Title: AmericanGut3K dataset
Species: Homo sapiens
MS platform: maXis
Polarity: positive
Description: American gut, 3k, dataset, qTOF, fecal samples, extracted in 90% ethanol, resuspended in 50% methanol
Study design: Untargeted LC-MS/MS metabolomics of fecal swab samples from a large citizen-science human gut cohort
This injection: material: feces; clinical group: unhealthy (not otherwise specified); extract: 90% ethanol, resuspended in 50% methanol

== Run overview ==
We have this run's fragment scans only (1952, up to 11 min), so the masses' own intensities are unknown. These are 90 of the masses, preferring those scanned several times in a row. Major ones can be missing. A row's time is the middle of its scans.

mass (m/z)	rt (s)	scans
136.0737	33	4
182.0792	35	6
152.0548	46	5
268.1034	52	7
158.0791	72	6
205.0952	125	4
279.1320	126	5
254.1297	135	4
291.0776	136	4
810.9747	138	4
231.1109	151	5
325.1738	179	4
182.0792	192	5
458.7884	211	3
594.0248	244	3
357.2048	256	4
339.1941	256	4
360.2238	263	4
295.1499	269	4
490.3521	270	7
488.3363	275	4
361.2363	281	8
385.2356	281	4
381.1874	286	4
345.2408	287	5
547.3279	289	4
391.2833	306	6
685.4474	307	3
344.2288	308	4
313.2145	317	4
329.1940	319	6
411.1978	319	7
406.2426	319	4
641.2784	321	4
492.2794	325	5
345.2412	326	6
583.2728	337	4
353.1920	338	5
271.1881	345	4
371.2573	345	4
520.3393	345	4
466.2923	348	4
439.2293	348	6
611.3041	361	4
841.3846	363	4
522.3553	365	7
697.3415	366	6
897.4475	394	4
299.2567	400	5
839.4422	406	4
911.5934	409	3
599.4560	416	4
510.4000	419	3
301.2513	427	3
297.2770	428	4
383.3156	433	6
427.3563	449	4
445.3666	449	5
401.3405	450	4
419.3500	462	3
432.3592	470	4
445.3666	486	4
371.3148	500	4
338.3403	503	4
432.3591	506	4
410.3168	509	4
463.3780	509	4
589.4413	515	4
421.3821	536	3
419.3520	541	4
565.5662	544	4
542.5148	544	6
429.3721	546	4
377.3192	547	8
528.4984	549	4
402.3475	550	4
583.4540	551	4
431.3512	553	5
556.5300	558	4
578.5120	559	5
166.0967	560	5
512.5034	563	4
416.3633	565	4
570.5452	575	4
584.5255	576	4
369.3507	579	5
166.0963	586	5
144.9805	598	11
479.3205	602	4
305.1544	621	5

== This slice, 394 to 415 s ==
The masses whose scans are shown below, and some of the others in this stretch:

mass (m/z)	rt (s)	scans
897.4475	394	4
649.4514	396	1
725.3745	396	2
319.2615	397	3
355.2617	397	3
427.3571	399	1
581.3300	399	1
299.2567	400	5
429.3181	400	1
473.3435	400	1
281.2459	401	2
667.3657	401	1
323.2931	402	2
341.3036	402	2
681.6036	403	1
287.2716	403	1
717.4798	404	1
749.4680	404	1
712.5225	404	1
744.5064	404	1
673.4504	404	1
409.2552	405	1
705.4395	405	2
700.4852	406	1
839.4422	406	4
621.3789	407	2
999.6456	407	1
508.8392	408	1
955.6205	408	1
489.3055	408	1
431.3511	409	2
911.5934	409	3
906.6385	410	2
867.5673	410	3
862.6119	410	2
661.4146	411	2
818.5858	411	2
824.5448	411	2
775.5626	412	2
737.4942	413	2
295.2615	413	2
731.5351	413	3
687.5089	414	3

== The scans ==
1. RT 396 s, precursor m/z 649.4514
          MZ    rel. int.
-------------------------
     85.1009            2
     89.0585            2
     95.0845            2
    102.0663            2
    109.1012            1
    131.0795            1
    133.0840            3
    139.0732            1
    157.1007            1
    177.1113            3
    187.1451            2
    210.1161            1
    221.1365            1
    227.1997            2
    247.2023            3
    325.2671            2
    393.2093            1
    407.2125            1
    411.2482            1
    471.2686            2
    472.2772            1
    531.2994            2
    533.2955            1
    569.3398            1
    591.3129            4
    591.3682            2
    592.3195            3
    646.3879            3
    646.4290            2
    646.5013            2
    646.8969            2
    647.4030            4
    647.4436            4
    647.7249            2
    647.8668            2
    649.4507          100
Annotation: Ion formula probably C32H66NaO11+. This scan alone may not settle the call.

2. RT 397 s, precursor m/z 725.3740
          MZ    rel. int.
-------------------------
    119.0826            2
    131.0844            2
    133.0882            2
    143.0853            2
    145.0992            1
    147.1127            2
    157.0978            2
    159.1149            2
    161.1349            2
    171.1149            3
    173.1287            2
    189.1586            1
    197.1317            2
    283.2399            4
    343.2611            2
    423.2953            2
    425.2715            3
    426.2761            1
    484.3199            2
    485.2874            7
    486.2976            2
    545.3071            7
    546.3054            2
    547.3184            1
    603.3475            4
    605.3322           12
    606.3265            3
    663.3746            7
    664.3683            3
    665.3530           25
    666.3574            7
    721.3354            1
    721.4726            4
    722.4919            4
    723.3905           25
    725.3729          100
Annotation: Ion formula probably C35H58NaO14+. This scan alone may not settle the call.
Peak formulas, by exact mass:
- 131.0844 C10H11+
- 143.0853 C11H11+
- 159.1149 C12H15+
- 197.1317 C15H17+
- 423.2953 C21H43O8+
- 425.2715 C20H41O9+
- 545.3071 C29H46NaO8+
- 605.3322 C33H49O10+
- 665.3530 C35H53O12+
- 725.3729 precursor

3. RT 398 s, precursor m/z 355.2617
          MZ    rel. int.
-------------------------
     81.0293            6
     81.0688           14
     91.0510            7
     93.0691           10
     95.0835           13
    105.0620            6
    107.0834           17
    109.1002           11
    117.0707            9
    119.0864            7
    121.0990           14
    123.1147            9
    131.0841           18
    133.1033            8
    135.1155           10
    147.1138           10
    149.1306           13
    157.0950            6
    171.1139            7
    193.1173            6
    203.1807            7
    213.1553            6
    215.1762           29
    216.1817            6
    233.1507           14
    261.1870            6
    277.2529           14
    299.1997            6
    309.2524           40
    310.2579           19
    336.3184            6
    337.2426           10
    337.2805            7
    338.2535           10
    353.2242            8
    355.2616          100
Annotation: Ion formula probably C24H35O2+.
Peak formulas, by exact mass:
- 81.0688 C6H9+
- 93.0691 C7H9+
- 95.0835 C7H11+
- 107.0834 C8H11+
- 109.1002 C8H13+
- 117.0707 C9H9+
- 121.0990 C9H13+
- 123.1147 C9H15+
- 131.0841 C10H11+
- 135.1155 C10H15+
- 147.1138 C11H15+
- 149.1306 C11H17+
- 171.1139 C13H15+
- 215.1762 C16H23+
- 233.1507 C15H21O2+
- 299.1997 C20H27O2+ loss of C4H8
- 309.2524 C23H33+ loss of CH2O2
- 355.2616 precursor

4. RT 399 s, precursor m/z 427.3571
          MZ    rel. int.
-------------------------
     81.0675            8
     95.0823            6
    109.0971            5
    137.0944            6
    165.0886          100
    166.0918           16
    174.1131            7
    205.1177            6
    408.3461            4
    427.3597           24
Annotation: C29H47O2+; most likely C29H46O2 as [M+H]+. No structure assigned. This scan alone may not settle the call.
Peak formulas, by exact mass:
- 81.0675 C6H9+
- 137.0944 C9H13O+
- 165.0886 C10H13O2+

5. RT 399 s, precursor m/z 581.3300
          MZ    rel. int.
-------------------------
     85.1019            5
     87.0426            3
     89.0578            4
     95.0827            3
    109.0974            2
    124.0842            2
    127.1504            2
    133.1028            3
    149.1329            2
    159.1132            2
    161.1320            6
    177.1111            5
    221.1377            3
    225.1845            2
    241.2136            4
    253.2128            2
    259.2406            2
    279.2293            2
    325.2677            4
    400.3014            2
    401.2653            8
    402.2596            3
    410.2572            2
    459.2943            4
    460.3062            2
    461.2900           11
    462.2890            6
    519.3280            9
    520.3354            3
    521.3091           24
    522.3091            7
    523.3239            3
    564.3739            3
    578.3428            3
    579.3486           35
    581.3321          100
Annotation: Neutral losses: C2H4O2 to 521.3091, C6H12O6 to 401.2653. Small ions: 149.1329 C11H17+, 89.0578 C4H9O2+, 87.0426 C4H7O2+, 85.1019 C6H13+.

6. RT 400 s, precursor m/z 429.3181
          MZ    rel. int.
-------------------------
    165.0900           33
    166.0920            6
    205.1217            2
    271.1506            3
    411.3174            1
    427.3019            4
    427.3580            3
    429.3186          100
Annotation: Ion formula probably C24H45O6+. This scan alone may not settle the call.
Peak formulas, by exact mass:
- 165.0900 C10H13O2+
- 205.1217 C13H17O2+
- 271.1506 C14H23O5+
- 429.3186 precursor

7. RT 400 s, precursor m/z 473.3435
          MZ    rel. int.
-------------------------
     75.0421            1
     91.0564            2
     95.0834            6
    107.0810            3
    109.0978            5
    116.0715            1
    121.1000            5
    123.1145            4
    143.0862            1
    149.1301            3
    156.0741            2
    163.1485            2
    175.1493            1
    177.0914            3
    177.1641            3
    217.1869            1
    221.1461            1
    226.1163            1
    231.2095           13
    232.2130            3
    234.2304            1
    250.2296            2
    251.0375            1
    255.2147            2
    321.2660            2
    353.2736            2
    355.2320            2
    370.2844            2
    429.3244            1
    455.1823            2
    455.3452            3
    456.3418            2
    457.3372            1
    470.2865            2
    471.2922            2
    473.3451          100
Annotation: C24H50NaO7+; most likely C24H50O7 as [M+Na]+. No structure assigned. Another ion of the same compound would help confirm this.
Peak formulas, by exact mass:
- 75.0421 C3H7O2+
- 121.1000 C9H13+
- 143.0862 C11H11+
- 163.1485 C12H19+
- 177.0914 C11H13O2+
- 177.1641 C13H21+
- 231.2095 C17H27+
- 473.3451 precursor

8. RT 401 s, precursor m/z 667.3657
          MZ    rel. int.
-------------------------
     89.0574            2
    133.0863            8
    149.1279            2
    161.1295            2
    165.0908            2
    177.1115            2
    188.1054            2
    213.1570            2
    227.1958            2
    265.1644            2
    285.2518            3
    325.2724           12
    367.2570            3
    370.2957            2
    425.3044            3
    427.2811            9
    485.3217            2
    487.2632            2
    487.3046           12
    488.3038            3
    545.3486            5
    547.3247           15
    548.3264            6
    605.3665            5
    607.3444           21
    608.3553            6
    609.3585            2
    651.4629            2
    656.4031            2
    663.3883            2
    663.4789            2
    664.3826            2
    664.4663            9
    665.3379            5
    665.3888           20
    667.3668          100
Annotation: Neutral losses: C2H4O2 to 607.3444, C6H12O6 to 487.3046. Small ions: 89.0574 C4H9O2+.

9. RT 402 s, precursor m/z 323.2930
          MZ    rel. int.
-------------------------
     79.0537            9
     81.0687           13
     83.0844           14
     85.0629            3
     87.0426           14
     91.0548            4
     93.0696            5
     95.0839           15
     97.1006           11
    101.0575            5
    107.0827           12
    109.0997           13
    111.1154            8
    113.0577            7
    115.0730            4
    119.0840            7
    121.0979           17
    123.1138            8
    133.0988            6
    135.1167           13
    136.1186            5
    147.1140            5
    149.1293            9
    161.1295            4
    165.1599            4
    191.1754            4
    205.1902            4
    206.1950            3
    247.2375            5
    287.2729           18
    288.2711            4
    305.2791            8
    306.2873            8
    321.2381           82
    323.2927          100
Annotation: Composition C21H39O2+; not identified further. This scan alone may not settle the call.
Peak formulas, by exact mass:
- 79.0537 C6H7+
- 81.0687 C6H9+
- 83.0844 C6H11+
- 85.0629 C5H9O+
- 87.0426 C4H7O2+
- 91.0548 C7H7+
- 93.0696 C7H9+
- 95.0839 C7H11+
- 97.1006 C7H13+
- 101.0575 C5H9O2+
- 109.0997 C8H13+
- 111.1154 C8H15+
- 113.0577 C6H9O2+
- 115.0730 C6H11O2+
- 119.0840 C9H11+
- 133.0988 C10H13+
- 135.1167 C10H15+
- 147.1140 C11H15+
- 161.1295 C12H17+
- 247.2375 C18H31+ loss of C3H8O2
- 287.2729 C21H35+ loss of 2 H2O
- 305.2791 C21H37O+ loss of H2O
- 323.2927 precursor

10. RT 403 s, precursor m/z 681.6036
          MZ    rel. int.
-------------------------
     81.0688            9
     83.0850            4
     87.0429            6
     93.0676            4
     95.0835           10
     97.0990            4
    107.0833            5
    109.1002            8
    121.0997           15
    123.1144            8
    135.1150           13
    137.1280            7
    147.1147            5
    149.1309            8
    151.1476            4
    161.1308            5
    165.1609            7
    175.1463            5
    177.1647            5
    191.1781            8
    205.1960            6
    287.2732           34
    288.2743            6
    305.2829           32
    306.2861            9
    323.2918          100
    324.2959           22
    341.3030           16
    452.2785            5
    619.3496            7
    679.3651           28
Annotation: Ion formula probably C42H81O6+.
Peak formulas, by exact mass:
- 81.0688 C6H9+
- 83.0850 C6H11+
- 87.0429 C4H7O2+
- 93.0676 C7H9+
- 95.0835 C7H11+
- 97.0990 C7H13+
- 107.0833 C8H11+
- 109.1002 C8H13+
- 121.0997 C9H13+
- 123.1144 C9H15+
- 135.1150 C10H15+
- 147.1147 C11H15+
- 149.1309 C11H17+
- 151.1476 C11H19+
- 161.1308 C12H17+
- 165.1609 C12H21+
- 175.1463 C13H19+
- 191.1781 C14H23+
- 287.2732 C21H35+
- 305.2829 C21H37O+
- 323.2918 C21H39O2+
- 341.3030 C21H41O3+

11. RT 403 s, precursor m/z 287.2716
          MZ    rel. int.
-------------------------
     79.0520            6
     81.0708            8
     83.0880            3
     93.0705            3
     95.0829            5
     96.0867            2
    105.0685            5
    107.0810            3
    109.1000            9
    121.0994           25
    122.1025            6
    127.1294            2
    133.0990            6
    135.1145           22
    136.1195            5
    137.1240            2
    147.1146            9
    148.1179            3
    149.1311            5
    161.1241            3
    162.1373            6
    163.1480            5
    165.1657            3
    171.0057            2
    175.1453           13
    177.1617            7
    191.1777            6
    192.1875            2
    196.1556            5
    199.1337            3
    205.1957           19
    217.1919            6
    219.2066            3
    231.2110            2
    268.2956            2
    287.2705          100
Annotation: Composition C21H35+; not identified further. This scan alone may not settle the call.
Ranked candidates for C21H34 [M+H]+:
- CC1CCC2(C)C(=CCC3C2CCC2(C)C(C)CCC32)C1, p=4%
- CCC1CCC2C3CCC4=CCCCC4(C)C3CCC12C, p=4%
- CC1CC2=CCCCC2(C)C2CCC3(C)C(C)CCC3C12, p=4%
- not listed, p=88%
Peak formulas, by exact mass:
- 79.0520 C6H7+
- 81.0708 C6H9+
- 93.0705 C7H9+
- 95.0829 C7H11+
- 105.0685 C8H9+
- 109.1000 C8H13+
- 121.0994 C9H13+
- 133.0990 C10H13+
- 135.1145 C10H15+
- 147.1146 C11H15+
- 149.1311 C11H17+
- 163.1480 C12H19+
- 175.1453 C13H19+
- 177.1617 C13H21+
- 191.1777 C14H23+ loss of C7H12
- 205.1957 C15H25+ loss of C6H10
- 217.1919 C16H25+ loss of C5H10
- 219.2066 C16H27+ loss of C5H8
- 231.2110 C17H27+ loss of C4H8
- 287.2705 precursor

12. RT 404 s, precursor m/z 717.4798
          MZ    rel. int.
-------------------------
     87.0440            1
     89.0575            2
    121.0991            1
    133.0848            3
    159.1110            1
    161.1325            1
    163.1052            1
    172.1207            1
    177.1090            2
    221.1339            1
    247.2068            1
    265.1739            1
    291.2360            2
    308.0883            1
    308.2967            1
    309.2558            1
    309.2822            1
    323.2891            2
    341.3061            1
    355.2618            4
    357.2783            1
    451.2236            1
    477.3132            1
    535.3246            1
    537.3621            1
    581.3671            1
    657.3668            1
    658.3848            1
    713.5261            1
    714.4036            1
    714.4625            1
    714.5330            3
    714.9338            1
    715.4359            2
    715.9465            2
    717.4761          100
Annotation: Ion formula probably C38H69O12+. This scan alone may not settle the call.

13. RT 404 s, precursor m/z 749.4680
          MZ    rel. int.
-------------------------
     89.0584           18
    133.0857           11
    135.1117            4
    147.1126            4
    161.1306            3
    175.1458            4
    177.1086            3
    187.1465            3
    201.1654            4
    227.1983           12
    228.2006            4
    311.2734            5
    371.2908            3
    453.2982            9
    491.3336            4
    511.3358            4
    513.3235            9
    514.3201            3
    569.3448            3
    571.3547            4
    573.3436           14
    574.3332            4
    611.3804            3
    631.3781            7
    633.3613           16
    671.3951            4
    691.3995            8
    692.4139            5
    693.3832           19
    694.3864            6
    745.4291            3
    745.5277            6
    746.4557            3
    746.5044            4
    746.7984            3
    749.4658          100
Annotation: Composition C36H70NaO14+; not identified further. Likely class: Fatty Acyls. Another ion of the same compound would help confirm this.
Peak formulas, by exact mass:
- 89.0584 C4H9O2+
- 133.0857 C6H13O3+
- 187.1465 C14H19+
- 227.1983 C14H27O2+
- 311.2734 C23H35+
- 453.2982 C22H45O9+
- 513.3235 C24H49O11+
- 569.3448 C27H53O12+
- 573.3436 C26H53O13+
- 611.3804 C33H55O10+
- 749.4658 precursor

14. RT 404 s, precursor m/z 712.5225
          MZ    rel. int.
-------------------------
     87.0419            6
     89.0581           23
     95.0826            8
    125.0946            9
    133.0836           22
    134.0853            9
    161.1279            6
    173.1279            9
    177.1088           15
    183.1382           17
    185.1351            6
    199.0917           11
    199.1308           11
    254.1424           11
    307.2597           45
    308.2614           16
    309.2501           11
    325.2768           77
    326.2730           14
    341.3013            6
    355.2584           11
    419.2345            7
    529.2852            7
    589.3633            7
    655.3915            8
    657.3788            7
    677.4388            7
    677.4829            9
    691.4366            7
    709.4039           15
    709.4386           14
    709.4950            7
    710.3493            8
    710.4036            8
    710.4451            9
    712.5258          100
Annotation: Neutral losses: H2O + NH3 to 677.4829. Small ions: 89.0581 C4H9O2+, 87.0419 C4H7O2+.

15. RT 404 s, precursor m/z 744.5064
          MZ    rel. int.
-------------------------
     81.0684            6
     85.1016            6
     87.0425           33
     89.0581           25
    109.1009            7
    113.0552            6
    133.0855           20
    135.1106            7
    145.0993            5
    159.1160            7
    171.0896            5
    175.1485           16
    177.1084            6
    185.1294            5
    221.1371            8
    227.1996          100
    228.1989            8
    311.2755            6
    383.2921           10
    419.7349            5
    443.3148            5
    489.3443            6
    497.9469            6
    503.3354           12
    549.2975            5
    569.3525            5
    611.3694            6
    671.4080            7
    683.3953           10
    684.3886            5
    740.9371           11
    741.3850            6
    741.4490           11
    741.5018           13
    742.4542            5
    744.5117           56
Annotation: Tentatively CCCCCCCCCCCC(=O)OCCOCCOCCOCCOCCOCCOCCOCCOCCOCCOCCOC(C)=O or a related isomer (C36H70O14, [M+NH4]+). This scan alone may not settle the call.
Peak formulas, by exact mass:
- 81.0684 C6H9+
- 85.1016 C6H13+
- 87.0425 C4H7O2+
- 89.0581 C4H9O2+
- 109.1009 C8H13+
- 133.0855 C6H13O3+
- 145.0993 C11H13+
- 159.1160 C12H15+
- 175.1485 C13H19+
- 185.1294 C14H17+
- 221.1371 C10H21O5+
- 227.1996 C14H27O2+
- 383.2921 C26H39O2+
- 569.3525 C27H53O12+
- 671.4080 C32H63O14+ loss of C4H11N
- 744.5117 precursor

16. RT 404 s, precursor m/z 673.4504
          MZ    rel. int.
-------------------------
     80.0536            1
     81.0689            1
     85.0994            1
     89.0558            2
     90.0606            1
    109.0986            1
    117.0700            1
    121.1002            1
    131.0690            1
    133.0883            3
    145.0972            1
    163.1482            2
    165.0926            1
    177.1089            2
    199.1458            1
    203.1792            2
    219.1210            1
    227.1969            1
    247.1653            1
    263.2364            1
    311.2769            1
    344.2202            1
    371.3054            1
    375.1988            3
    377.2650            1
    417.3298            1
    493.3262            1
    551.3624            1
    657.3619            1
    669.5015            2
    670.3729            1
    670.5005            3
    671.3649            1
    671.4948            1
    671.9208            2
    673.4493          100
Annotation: Ion formula probably C36H65O11+. This scan alone may not settle the call.

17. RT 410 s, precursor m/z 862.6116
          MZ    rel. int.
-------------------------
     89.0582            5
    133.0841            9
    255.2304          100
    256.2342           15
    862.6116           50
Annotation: Likely CCCCCCCCCCCCCC(=O)OCCOCCOCCOCCOCCOCCOCCOCCOCCOCCOCCOCCOCCOCCO or a close isomer (C42H84O16, [M+NH4]+). Likely class: Fatty Acyls.
Peak formulas, by exact mass:
- 89.0582 C4H9O2+
- 133.0841 C6H13O3+
- 255.2304 C16H31O2+
- 862.6116 precursor

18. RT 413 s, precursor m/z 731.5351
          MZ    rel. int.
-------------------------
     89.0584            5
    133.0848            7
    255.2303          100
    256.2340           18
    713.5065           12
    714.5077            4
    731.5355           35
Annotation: Ion formula probably C37H77O13+. What was isolated is the M+2 isotope of that ion.

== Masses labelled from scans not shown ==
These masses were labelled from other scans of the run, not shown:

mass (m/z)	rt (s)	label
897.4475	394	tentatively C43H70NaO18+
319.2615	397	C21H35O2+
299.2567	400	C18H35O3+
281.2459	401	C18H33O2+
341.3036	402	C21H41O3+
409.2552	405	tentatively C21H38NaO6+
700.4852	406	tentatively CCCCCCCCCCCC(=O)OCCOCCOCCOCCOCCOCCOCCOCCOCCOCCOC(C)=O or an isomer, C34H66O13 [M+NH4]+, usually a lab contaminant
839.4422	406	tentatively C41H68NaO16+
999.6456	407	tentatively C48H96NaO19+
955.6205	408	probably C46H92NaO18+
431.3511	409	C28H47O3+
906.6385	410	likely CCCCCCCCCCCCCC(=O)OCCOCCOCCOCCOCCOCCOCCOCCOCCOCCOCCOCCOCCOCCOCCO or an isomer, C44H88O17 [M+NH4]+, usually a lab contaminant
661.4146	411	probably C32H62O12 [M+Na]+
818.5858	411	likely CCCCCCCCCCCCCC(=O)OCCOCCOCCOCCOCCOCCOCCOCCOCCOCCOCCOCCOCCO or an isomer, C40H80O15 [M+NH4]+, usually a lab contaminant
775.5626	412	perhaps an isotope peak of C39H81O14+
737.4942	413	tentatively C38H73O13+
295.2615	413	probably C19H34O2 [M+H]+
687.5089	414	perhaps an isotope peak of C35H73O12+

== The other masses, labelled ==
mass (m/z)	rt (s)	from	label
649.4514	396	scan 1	tentatively C32H66NaO11+
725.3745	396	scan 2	tentatively C35H58NaO14+
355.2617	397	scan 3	tentatively C24H35O2+
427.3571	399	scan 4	probably C29H46O2 [M+H]+
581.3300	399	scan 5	unlabelled
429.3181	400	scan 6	tentatively C24H45O6+
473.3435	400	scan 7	probably C24H50O7 [M+Na]+
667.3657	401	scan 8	unlabelled
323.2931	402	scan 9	probably C21H39O2+
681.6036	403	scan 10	tentatively C42H81O6+
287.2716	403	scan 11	probably C21H35+
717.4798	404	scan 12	tentatively C38H69O12+
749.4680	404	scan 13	probably C36H70NaO14+
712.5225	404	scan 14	unlabelled
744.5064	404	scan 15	tentatively CCCCCCCCCCCC(=O)OCCOCCOCCOCCOCCOCCOCCOCCOCCOCCOCCOC(C)=O or an isomer, C36H70O14 [M+NH4]+, usually a lab contaminant
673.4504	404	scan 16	tentatively C36H65O11+
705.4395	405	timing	probably [M+Na]+ of the molecule that gives 700.4852 (C34H66O13), usually a lab contaminant
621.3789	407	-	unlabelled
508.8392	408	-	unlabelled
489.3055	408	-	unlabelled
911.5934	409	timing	probably [M+Na]+ of the molecule that gives 906.6385 (C44H88O17), usually a lab contaminant
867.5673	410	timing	probably [M+Na]+ of the molecule that gives 862.6119 (C42H84O16), usually a lab contaminant
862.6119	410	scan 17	likely CCCCCCCCCCCCCC(=O)OCCOCCOCCOCCOCCOCCOCCOCCOCCOCCOCCOCCOCCOCCO or an isomer, C42H84O16 [M+NH4]+, usually a lab contaminant
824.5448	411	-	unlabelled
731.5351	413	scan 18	perhaps an isotope peak of C37H77O13+

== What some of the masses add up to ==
- At 406 s, 2 masses probably come from one molecule, tentatively CCCCCCCCCCCC(=O)OCCOCCOCCOCCOCCOCCOCCOCCOCCOCCOC(C)=O or an isomer (C34H66O13), usually a lab contaminant: 700.4852 [M+NH4]+ and 705.4395 [M+Na]+.
- At 410 s, 2 masses probably come from one molecule, likely CCCCCCCCCCCCCC(=O)OCCOCCOCCOCCOCCOCCOCCOCCOCCOCCOCCOCCOCCOCCOCCO or an isomer (C44H88O17), usually a lab contaminant: 906.6385 [M+NH4]+ and 911.5934 [M+Na]+.
- At 410 s, 2 masses probably come from one molecule, likely CCCCCCCCCCCCCC(=O)OCCOCCOCCOCCOCCOCCOCCOCCOCCOCCOCCOCCOCCOCCO or an isomer (C42H84O16), usually a lab contaminant: 862.6119 [M+NH4]+ and 867.5673 [M+Na]+.